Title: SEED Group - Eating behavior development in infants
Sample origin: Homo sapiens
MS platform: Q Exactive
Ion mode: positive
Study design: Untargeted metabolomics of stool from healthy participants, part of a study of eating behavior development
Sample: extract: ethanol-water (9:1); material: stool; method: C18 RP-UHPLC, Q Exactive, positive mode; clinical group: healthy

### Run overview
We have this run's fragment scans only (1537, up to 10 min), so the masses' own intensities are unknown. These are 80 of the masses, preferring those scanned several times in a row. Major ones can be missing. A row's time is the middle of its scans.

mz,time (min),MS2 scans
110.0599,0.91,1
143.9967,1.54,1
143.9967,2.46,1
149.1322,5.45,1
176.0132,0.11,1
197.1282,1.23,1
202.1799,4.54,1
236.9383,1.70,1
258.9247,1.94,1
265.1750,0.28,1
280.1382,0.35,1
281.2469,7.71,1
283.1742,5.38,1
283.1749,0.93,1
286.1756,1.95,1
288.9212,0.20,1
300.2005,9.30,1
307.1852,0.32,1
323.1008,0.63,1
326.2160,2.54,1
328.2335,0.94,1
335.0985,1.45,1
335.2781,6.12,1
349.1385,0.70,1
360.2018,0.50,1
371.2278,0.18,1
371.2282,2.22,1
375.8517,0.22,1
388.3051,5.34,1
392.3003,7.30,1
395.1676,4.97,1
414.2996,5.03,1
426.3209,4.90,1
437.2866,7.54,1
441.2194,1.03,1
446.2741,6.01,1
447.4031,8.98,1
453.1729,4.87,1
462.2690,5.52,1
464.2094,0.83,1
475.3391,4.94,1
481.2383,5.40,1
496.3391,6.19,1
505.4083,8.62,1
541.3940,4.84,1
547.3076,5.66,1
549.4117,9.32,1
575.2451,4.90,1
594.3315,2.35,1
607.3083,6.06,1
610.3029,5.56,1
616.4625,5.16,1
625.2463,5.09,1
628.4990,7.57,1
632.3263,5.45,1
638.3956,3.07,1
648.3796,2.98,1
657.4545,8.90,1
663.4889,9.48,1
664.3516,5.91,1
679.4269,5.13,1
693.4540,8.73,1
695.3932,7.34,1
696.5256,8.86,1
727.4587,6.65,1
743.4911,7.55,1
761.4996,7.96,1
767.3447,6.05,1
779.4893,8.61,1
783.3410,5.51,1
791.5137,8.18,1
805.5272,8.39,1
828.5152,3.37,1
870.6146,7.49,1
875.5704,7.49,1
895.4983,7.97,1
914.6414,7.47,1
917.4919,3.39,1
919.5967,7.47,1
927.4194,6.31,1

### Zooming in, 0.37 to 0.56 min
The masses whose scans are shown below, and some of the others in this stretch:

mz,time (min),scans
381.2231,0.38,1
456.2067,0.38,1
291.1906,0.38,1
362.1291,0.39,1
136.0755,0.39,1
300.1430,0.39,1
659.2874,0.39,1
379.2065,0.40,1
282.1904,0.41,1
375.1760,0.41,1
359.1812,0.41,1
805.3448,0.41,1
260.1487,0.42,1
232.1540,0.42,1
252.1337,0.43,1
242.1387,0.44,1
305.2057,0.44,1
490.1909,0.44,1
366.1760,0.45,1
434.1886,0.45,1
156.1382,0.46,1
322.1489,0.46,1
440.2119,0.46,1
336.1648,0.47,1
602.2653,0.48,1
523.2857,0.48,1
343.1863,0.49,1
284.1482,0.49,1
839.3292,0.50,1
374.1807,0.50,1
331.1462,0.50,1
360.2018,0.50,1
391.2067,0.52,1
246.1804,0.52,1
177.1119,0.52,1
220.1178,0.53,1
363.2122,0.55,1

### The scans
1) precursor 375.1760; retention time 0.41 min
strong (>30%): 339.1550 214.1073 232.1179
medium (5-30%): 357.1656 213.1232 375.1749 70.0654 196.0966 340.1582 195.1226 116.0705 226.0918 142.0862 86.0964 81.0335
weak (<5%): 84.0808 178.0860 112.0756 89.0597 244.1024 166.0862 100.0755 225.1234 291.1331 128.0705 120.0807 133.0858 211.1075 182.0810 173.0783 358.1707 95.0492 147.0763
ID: Best ion formula, uncertain: C16H27N2O8+. Confidence 0.84.
Peaks: 375.1749 precursor | 357.1656 C16H25N2O7+ | 339.1550 C16H23N2O6+ | 244.1024 C7H18NO8+ | 232.1179 C10H18NO5+ | 226.0918 C7H16NO7+ | 214.1073 C10H16NO4+ | 213.1232 C10H17N2O3+ | 196.0966 C10H14NO3+ | 195.1226 C8H19O5+ | 178.0860 C10H12NO2+ | 142.0862 C7H12NO2+ | 116.0705 C5H10NO2+ | 112.0756 C6H10NO+ | 89.0597 C4H9O2+ | 86.0964 C5H12N+ | 84.0808 C5H10N+ | 81.0335 C5H5O+ | 70.0654 C4H8N+

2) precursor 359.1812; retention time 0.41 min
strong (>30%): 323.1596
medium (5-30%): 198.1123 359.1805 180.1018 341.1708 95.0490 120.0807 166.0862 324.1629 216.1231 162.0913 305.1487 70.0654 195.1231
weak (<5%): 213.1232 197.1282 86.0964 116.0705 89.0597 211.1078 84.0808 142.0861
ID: Ion C16H27N2O7+, likely [M+H]+ of C16H26N2O7; structure open. Confidence 0.99.
Peaks: 359.1805 precursor | 341.1708 C16H25N2O6+ | 323.1596 C16H23N2O5+ | 305.1487 C16H21N2O4+ | 216.1231 C10H18NO4+ | 213.1232 C10H17N2O3+ | 198.1123 C10H16NO3+ | 197.1282 C10H17N2O2+ | 195.1231 C8H19O5+ | 180.1018 C10H14NO2+ | 166.0862 C9H12NO2+ | 162.0913 C10H12NO+ | 120.0807 C8H10N+ | 95.0490 C6H7O+ | 86.0964 C5H12N+ | 70.0654 C4H8N+

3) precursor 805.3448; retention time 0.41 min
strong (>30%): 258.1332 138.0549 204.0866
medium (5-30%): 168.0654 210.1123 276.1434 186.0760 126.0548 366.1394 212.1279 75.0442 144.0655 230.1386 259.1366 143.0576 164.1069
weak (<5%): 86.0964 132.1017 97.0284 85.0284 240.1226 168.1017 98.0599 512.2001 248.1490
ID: Small ions: 168.0654 C8H10NO3+, 164.1069 C10H14NO+, 144.0655 C6H10NO3+, 138.0549 C7H8NO2+, 126.0548 C6H8NO2+, 75.0442 C3H7O2+.

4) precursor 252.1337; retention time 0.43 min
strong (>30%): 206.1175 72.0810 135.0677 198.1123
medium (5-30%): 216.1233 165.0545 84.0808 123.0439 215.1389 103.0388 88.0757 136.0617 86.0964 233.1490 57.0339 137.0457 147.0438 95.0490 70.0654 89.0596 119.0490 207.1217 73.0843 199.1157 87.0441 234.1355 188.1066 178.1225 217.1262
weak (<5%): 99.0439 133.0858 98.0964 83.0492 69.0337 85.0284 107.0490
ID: Ranked ion formulas (unconfirmed): C12H18N3O3+, score 0.35. Small ions: 123.0439 C7H7O2+, 103.0388 C4H7O3+, 95.0490 C6H7O+, 89.0596 C4H9O2+, 88.0757 C4H10NO+, 87.0441 C4H7O2+, 86.0964 C5H12N+, 84.0808 C5H10N+, 72.0810 C4H10N+, 70.0654 C4H8N+, 57.0339 C3H5O+. Commonly read as 84.0808 (lysine or pipecolate immonium), though other structures fit.

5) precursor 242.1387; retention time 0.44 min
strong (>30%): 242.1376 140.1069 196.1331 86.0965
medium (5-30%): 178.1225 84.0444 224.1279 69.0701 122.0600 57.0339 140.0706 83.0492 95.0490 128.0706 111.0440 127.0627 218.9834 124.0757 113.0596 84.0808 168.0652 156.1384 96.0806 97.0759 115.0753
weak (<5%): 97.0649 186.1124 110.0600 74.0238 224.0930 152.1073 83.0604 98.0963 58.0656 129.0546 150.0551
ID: Composition C12H20NO4+; not identified further. Confidence 1.00. Class: Carboxylic acids and derivatives.
Peaks: 242.1376 precursor | 224.1279 C12H18NO3+ | 196.1331 C11H18NO2+ | 186.1124 C9H16NO3+ | 178.1225 C11H16NO+ | 168.0652 C8H10NO3+ | 156.1384 C9H18NO+ | 152.1073 C9H14NO+ | 140.1069 C8H14NO+ | 140.0706 C7H10NO2+ | 129.0546 C6H9O3+ | 128.0706 C6H10NO2+ | 124.0757 C7H10NO+ | 122.0600 C7H8NO+ | 115.0753 C6H11O2+ | 113.0596 C6H9O2+ | 111.0440 C6H7O2+ | 110.0600 C6H8NO+ | 98.0963 C6H12N+ | 97.0649 C6H9O+ | 96.0806 C6H10N+ | 95.0490 C6H7O+ | 86.0965 C5H12N+ | 84.0808 C5H10N+ | 84.0444 C4H6NO+ | 83.0492 C5H7O+ | 74.0238 C2H4NO2+ | 69.0701 C5H9+ | 58.0656 C3H8N+ | 57.0339 C3H5O+

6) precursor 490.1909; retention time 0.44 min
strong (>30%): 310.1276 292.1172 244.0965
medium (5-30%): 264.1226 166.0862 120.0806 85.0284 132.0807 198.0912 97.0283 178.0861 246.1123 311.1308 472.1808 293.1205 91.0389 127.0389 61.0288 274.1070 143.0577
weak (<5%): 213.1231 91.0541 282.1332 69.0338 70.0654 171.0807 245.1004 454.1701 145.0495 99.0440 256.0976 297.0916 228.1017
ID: Ion C21H32NO12+, likely [M+H]+ of C21H31NO12; structure open. Confidence 0.97. Class: Carboxylic acids and derivatives.
Peaks: 472.1808 C21H30NO11+ | 310.1276 C15H20NO6+ | 292.1172 C15H18NO5+ | 282.1332 C14H20NO5+ | 264.1226 C14H18NO4+ | 246.1123 C14H16NO3+ | 244.0965 C14H14NO3+ | 198.0912 C13H12NO+ | 178.0861 C10H12NO2+ | 166.0862 C9H12NO2+ | 132.0807 C9H10N+ | 127.0389 C6H7O3+ | 120.0806 C8H10N+ | 97.0283 C5H5O2+ | 91.0541 C7H7+ | 91.0389 C3H7O3+ | 85.0284 C4H5O2+ | 61.0288 C2H5O2+
Candidates for C21H31NO12 [M+H]+, with the chance of each: O=C(O)C(Cc1ccccc1)NCC1(O)OCC(O)C(OC2OC(CO)C(O)C(O)C2O)C1O (0.24) | O=C(O)C(Cc1ccccc1)NCC1(O)OC(CO)C(OC2OC(CO)C(O)C(O)C2O)C1O (in silico) (0.06) | none of these (0.70)

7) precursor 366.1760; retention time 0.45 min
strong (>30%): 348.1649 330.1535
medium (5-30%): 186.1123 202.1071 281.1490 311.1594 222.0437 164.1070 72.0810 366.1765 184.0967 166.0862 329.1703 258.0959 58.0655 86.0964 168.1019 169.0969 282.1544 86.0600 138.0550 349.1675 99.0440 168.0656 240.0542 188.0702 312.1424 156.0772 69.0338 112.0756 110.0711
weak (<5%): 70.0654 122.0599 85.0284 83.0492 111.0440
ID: Best ion formula, uncertain: C15H28NO9+. Confidence 0.76.
Peaks: 366.1765 precursor | 348.1649 C15H26NO8+ | 330.1535 C15H24NO7+ | 202.1071 C9H16NO4+ | 188.0702 C11H10NO2+ | 186.1123 C9H16NO3+ | 184.0967 C9H14NO3+ | 168.1019 C9H14NO2+ | 168.0656 C8H10NO3+ | 166.0862 C9H12NO2+ | 164.1070 C10H14NO+ | 138.0550 C7H8NO2+ | 122.0599 C7H8NO+ | 112.0756 C6H10NO+ | 111.0440 C6H7O2+ | 99.0440 C5H7O2+ | 86.0964 C5H12N+ | 86.0600 C4H8NO+ | 85.0284 C4H5O2+ | 83.0492 C5H7O+ | 72.0810 C4H10N+ | 70.0654 C4H8N+ | 69.0338 C4H5O+ | 58.0655 C3H8N+
Candidates for C15H27NO9 [M+H]+, with the chance of each: CCCCCC(=O)NC1C(O)CC(O)(C(=O)O)OC1C(O)C(O)CO (0.13) | CC(C)C(N)C(=O)OCC(O)C(O)C1OC(O)(C(=O)O)CC(O)C1C (0.09) | COC(=O)CC1CCC(NCC(=O)C(O)C(O)C(O)CO)C(CO)O1 (in silico) (0.04) | none of these (0.74)

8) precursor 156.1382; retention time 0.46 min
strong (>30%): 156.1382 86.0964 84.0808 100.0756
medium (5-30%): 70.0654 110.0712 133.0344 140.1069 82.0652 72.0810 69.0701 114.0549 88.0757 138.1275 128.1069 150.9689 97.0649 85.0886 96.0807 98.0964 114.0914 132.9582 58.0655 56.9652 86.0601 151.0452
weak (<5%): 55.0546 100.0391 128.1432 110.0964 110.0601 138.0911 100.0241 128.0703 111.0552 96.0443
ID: Composition C9H18NO+; not identified further. Confidence 0.96.
Peaks: 156.1382 precursor | 140.1069 C8H14NO+ | 138.1275 C9H16N+ | 128.1432 C8H18N+ | 128.1069 C7H14NO+ | 114.0914 C6H12NO+ | 110.0964 C7H12N+ | 100.0756 C5H10NO+ | 98.0964 C6H12N+ | 97.0649 C6H9O+ | 96.0807 C6H10N+ | 88.0757 C4H10NO+ | 86.0964 C5H12N+ | 86.0601 C4H8NO+ | 84.0808 C5H10N+ | 82.0652 C5H8N+ | 72.0810 C4H10N+ | 70.0654 C4H8N+ | 69.0701 C5H9+ | 58.0655 C3H8N+ | 55.0546 C4H7+

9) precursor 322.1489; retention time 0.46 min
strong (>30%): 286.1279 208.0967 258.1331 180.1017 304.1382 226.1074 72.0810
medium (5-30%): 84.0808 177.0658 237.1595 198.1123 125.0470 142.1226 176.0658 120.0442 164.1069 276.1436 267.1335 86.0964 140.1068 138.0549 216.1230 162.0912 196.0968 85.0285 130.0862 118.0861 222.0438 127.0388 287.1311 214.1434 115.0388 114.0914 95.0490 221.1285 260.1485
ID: Ion C13H24NO8+, likely [M+H]+ of C13H23NO8; structure open. Confidence 0.98. Class: Carboxylic acids and derivatives.
Peaks: 304.1382 C13H22NO7+ | 286.1279 C13H20NO6+ | 276.1436 C12H22NO6+ | 260.1485 C12H22NO5+ | 258.1331 C12H20NO5+ | 226.1074 C11H16NO4+ | 216.1230 C10H18NO4+ | 214.1434 C11H20NO3+ | 208.0967 C11H14NO3+ | 198.1123 C10H16NO3+ | 196.0968 C10H14NO3+ | 180.1017 C10H14NO2+ | 164.1069 C10H14NO+ | 162.0912 C10H12NO+ | 142.1226 C8H16NO+ | 140.1068 C8H14NO+ | 138.0549 C7H8NO2+ | 130.0862 C6H12NO2+ | 127.0388 C6H7O3+ | 125.0470 C6H7NO2+• | 120.0442 C7H6NO+ | 118.0861 C5H12NO2+ | 115.0388 C5H7O3+ | 114.0914 C6H12NO+ | 95.0490 C6H7O+ | 86.0964 C5H12N+ | 85.0285 C4H5O2+ | 84.0808 C5H10N+ | 72.0810 C4H10N+

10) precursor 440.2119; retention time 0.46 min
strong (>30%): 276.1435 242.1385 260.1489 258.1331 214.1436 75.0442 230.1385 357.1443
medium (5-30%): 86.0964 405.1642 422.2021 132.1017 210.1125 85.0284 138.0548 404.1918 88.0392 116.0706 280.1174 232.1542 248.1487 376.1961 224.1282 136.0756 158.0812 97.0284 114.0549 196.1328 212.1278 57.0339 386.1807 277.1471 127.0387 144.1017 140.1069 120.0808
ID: Composition C18H34NO11+; not identified further. Confidence 0.97.
Peaks: 422.2021 C18H32NO10+ | 404.1918 C18H30NO9+ | 386.1807 C18H28NO8+ | 376.1961 C17H30NO8+ | 276.1435 C12H22NO6+ | 260.1489 C12H22NO5+ | 258.1331 C12H20NO5+ | 248.1487 C11H22NO5+ | 242.1385 C12H20NO4+ | 232.1542 C11H22NO4+ | 230.1385 C11H20NO4+ | 224.1282 C12H18NO3+ | 214.1436 C11H20NO3+ | 212.1278 C11H18NO3+ | 210.1125 C11H16NO3+ | 196.1328 C11H18NO2+ | 158.0812 C7H12NO3+ | 144.1017 C7H14NO2+ | 140.1069 C8H14NO+ | 138.0548 C7H8NO2+ | 136.0756 C8H10NO+ | 132.1017 C6H14NO2+ | 127.0387 C6H7O3+ | 120.0808 C8H10N+ | 116.0706 C5H10NO2+ | 114.0549 C5H8NO2+ | 97.0284 C5H5O2+ | 88.0392 C3H6NO2+ | 86.0964 C5H12N+ | 85.0284 C4H5O2+ | 75.0442 C3H7O2+ | 57.0339 C3H5O+

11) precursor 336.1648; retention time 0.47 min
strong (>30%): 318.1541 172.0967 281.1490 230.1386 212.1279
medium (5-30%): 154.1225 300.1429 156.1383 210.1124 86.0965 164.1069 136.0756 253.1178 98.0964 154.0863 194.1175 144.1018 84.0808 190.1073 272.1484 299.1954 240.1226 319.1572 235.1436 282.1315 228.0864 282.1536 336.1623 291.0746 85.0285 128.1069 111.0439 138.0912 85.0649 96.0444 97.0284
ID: Ion C14H26NO8+, likely [M+H]+ of C14H25NO8; structure open. Confidence 0.97.
Peaks: 336.1623 precursor | 318.1541 C14H24NO7+ | 300.1429 C14H22NO6+ | 272.1484 C13H22NO5+ | 240.1226 C12H18NO4+ | 230.1386 C11H20NO4+ | 212.1279 C11H18NO3+ | 210.1124 C11H16NO3+ | 194.1175 C11H16NO2+ | 190.1073 C8H16NO4+ | 172.0967 C8H14NO3+ | 164.1069 C10H14NO+ | 156.1383 C9H18NO+ | 154.1225 C9H16NO+ | 154.0863 C8H12NO2+ | 144.1018 C7H14NO2+ | 138.0912 C8H12NO+ | 136.0756 C8H10NO+ | 128.1069 C7H14NO+ | 111.0439 C6H7O2+ | 98.0964 C6H12N+ | 97.0284 C5H5O2+ | 96.0444 C5H6NO+ | 86.0965 C5H12N+ | 85.0649 C5H9O+ | 85.0285 C4H5O2+ | 84.0808 C5H10N+

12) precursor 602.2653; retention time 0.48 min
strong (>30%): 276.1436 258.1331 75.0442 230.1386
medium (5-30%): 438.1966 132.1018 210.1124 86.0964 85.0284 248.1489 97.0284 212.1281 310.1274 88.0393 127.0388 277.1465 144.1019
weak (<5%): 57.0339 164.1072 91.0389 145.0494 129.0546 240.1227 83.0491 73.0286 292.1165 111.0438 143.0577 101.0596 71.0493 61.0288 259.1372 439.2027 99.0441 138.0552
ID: Composition C24H44NO16+; not identified further. Confidence 0.92.
Peaks: 438.1966 C18H32NO11+ | 310.1274 C15H20NO6+ | 276.1436 C12H22NO6+ | 258.1331 C12H20NO5+ | 248.1489 C11H22NO5+ | 240.1227 C12H18NO4+ | 230.1386 C11H20NO4+ | 212.1281 C11H18NO3+ | 210.1124 C11H16NO3+ | 164.1072 C10H14NO+ | 145.0494 C6H9O4+ | 144.1019 C7H14NO2+ | 132.1018 C6H14NO2+ | 129.0546 C6H9O3+ | 127.0388 C6H7O3+ | 97.0284 C5H5O2+ | 91.0389 C3H7O3+ | 88.0393 C3H6NO2+ | 86.0964 C5H12N+ | 85.0284 C4H5O2+ | 75.0442 C3H7O2+ | 57.0339 C3H5O+

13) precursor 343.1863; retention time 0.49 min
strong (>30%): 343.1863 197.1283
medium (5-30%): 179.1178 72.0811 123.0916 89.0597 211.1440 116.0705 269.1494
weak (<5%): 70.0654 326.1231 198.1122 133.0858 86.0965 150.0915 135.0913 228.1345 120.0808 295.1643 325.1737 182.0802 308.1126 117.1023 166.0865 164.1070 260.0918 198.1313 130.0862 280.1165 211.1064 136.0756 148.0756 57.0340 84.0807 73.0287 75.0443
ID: Composition C16H27N2O6+; not identified further. Confidence 0.94.
Peaks: 343.1863 precursor | 295.1643 C15H23N2O4+ | 280.1165 C14H18NO5+ | 269.1494 C13H21N2O4+ | 211.1440 C11H19N2O2+ | 198.1122 C10H16NO3+ | 197.1283 C10H17N2O2+ | 182.0802 C9H12NO3+ | 179.1178 C10H15N2O+ | 166.0865 C9H12NO2+ | 164.1070 C10H14NO+ | 150.0915 C9H12NO+ | 148.0756 C9H10NO+ | 136.0756 C8H10NO+ | 135.0913 C8H11N2+ | 130.0862 C6H12NO2+ | 123.0916 C7H11N2+ | 120.0808 C8H10N+ | 117.1023 C5H13N2O+ | 116.0705 C5H10NO2+ | 89.0597 C4H9O2+ | 86.0965 C5H12N+ | 84.0807 C5H10N+ | 75.0443 C3H7O2+ | 73.0287 C3H5O2+ | 72.0811 C4H10N+ | 70.0654 C4H8N+ | 57.0340 C3H5O+

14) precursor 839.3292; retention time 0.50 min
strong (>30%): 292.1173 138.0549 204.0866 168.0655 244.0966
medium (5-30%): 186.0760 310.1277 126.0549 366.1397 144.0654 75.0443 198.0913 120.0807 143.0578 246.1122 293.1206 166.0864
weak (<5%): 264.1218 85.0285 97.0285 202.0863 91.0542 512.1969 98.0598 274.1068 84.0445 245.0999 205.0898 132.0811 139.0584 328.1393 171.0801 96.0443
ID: Small ions: 168.0655 C8H10NO3+, 144.0654 C6H10NO3+, 138.0549 C7H8NO2+, 126.0549 C6H8NO2+, 120.0807 C8H10N+, 75.0443 C3H7O2+.

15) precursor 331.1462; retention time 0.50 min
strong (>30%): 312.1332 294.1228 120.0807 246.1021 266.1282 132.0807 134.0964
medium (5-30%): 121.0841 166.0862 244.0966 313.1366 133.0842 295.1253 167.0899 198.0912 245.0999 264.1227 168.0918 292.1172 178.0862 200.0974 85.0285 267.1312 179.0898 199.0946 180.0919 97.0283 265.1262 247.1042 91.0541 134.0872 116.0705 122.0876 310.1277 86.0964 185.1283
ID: Small ions: 134.0964 C9H12N+, 132.0807 C9H10N+, 120.0807 C8H10N+, 116.0705 C5H10NO2+, 97.0283 C5H5O2+, 91.0541 C7H7+, 86.0964 C5H12N+, 85.0285 C4H5O2+. Commonly read as 120.0807 (phenylalanine immonium), though other structures fit.

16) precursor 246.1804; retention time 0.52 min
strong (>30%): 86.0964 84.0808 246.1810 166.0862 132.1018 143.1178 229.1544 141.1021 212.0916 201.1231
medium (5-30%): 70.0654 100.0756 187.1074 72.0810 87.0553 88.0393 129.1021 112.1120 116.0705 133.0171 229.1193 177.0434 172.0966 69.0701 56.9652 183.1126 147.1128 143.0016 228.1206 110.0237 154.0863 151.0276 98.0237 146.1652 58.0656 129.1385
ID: Ion C11H24N3O3+, likely [M+H]+ of C11H23N3O3; structure open. Confidence 0.96.
Peaks: 246.1810 precursor | 229.1544 C11H21N2O3+ | 201.1231 C9H17N2O3+ | 187.1074 C8H15N2O3+ | 183.1126 C9H15N2O2+ | 172.0966 C8H14NO3+ | 154.0863 C8H12NO2+ | 147.1128 C6H15N2O2+ | 146.1652 C7H20N3+ | 143.1178 C7H15N2O+ | 141.1021 C7H13N2O+ | 132.1018 C6H14NO2+ | 129.1385 C7H17N2+ | 129.1021 C6H13N2O+ | 116.0705 C5H10NO2+ | 112.1120 C7H14N+ | 110.0237 C5H4NO2+ | 100.0756 C5H10NO+ | 98.0237 C4H4NO2+ | 88.0393 C3H6NO2+ | 87.0553 C3H7N2O+ | 86.0964 C5H12N+ | 84.0808 C5H10N+ | 72.0810 C4H10N+ | 70.0654 C4H8N+ | 69.0701 C5H9+ | 58.0656 C3H8N+
Candidates for C11H23N3O3 [M+H]+, with the chance of each: N8-succinylspermidine, NCCCNCCCCNC(=O)CCC(=O)O (0.13) | none of these (0.87)

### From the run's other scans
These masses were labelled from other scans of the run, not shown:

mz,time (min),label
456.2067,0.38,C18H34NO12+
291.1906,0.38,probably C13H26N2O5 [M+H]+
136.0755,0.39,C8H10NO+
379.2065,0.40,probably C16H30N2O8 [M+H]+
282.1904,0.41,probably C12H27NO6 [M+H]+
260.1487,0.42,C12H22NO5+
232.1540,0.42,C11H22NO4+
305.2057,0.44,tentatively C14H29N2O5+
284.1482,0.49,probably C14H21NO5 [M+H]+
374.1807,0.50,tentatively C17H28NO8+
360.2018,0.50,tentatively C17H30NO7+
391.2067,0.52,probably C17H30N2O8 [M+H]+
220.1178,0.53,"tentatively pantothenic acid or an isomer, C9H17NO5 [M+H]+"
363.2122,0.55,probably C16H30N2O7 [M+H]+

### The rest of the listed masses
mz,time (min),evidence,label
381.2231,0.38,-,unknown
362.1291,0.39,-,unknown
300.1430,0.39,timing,probably [M+H-2H2O]+ of the molecule that gives 336.1648 (C14H25NO8)
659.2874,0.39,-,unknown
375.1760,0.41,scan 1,tentatively C16H27N2O8+
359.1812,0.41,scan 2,probably C16H26N2O7 [M+H]+
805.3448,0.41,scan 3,unknown
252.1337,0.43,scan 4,unknown
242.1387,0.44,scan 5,C12H20NO4+
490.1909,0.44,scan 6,probably C21H31NO12 [M+H]+
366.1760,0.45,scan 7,tentatively C15H28NO9+
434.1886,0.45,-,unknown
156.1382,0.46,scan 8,C9H18NO+
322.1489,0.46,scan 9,probably C13H23NO8 [M+H]+
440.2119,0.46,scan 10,C18H34NO11+
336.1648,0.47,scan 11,probably C14H25NO8 [M+H]+
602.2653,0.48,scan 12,C24H44NO16+
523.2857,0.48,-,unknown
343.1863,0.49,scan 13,C16H27N2O6+
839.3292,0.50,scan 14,unknown
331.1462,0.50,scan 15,unknown
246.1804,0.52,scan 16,probably C11H23N3O3 [M+H]+
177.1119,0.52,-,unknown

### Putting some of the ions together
- At 0.47 min, 2 masses probably come from one molecule, C14H25NO8: 336.1648 [M+H]+ and 300.1430 [M+H-2H2O]+.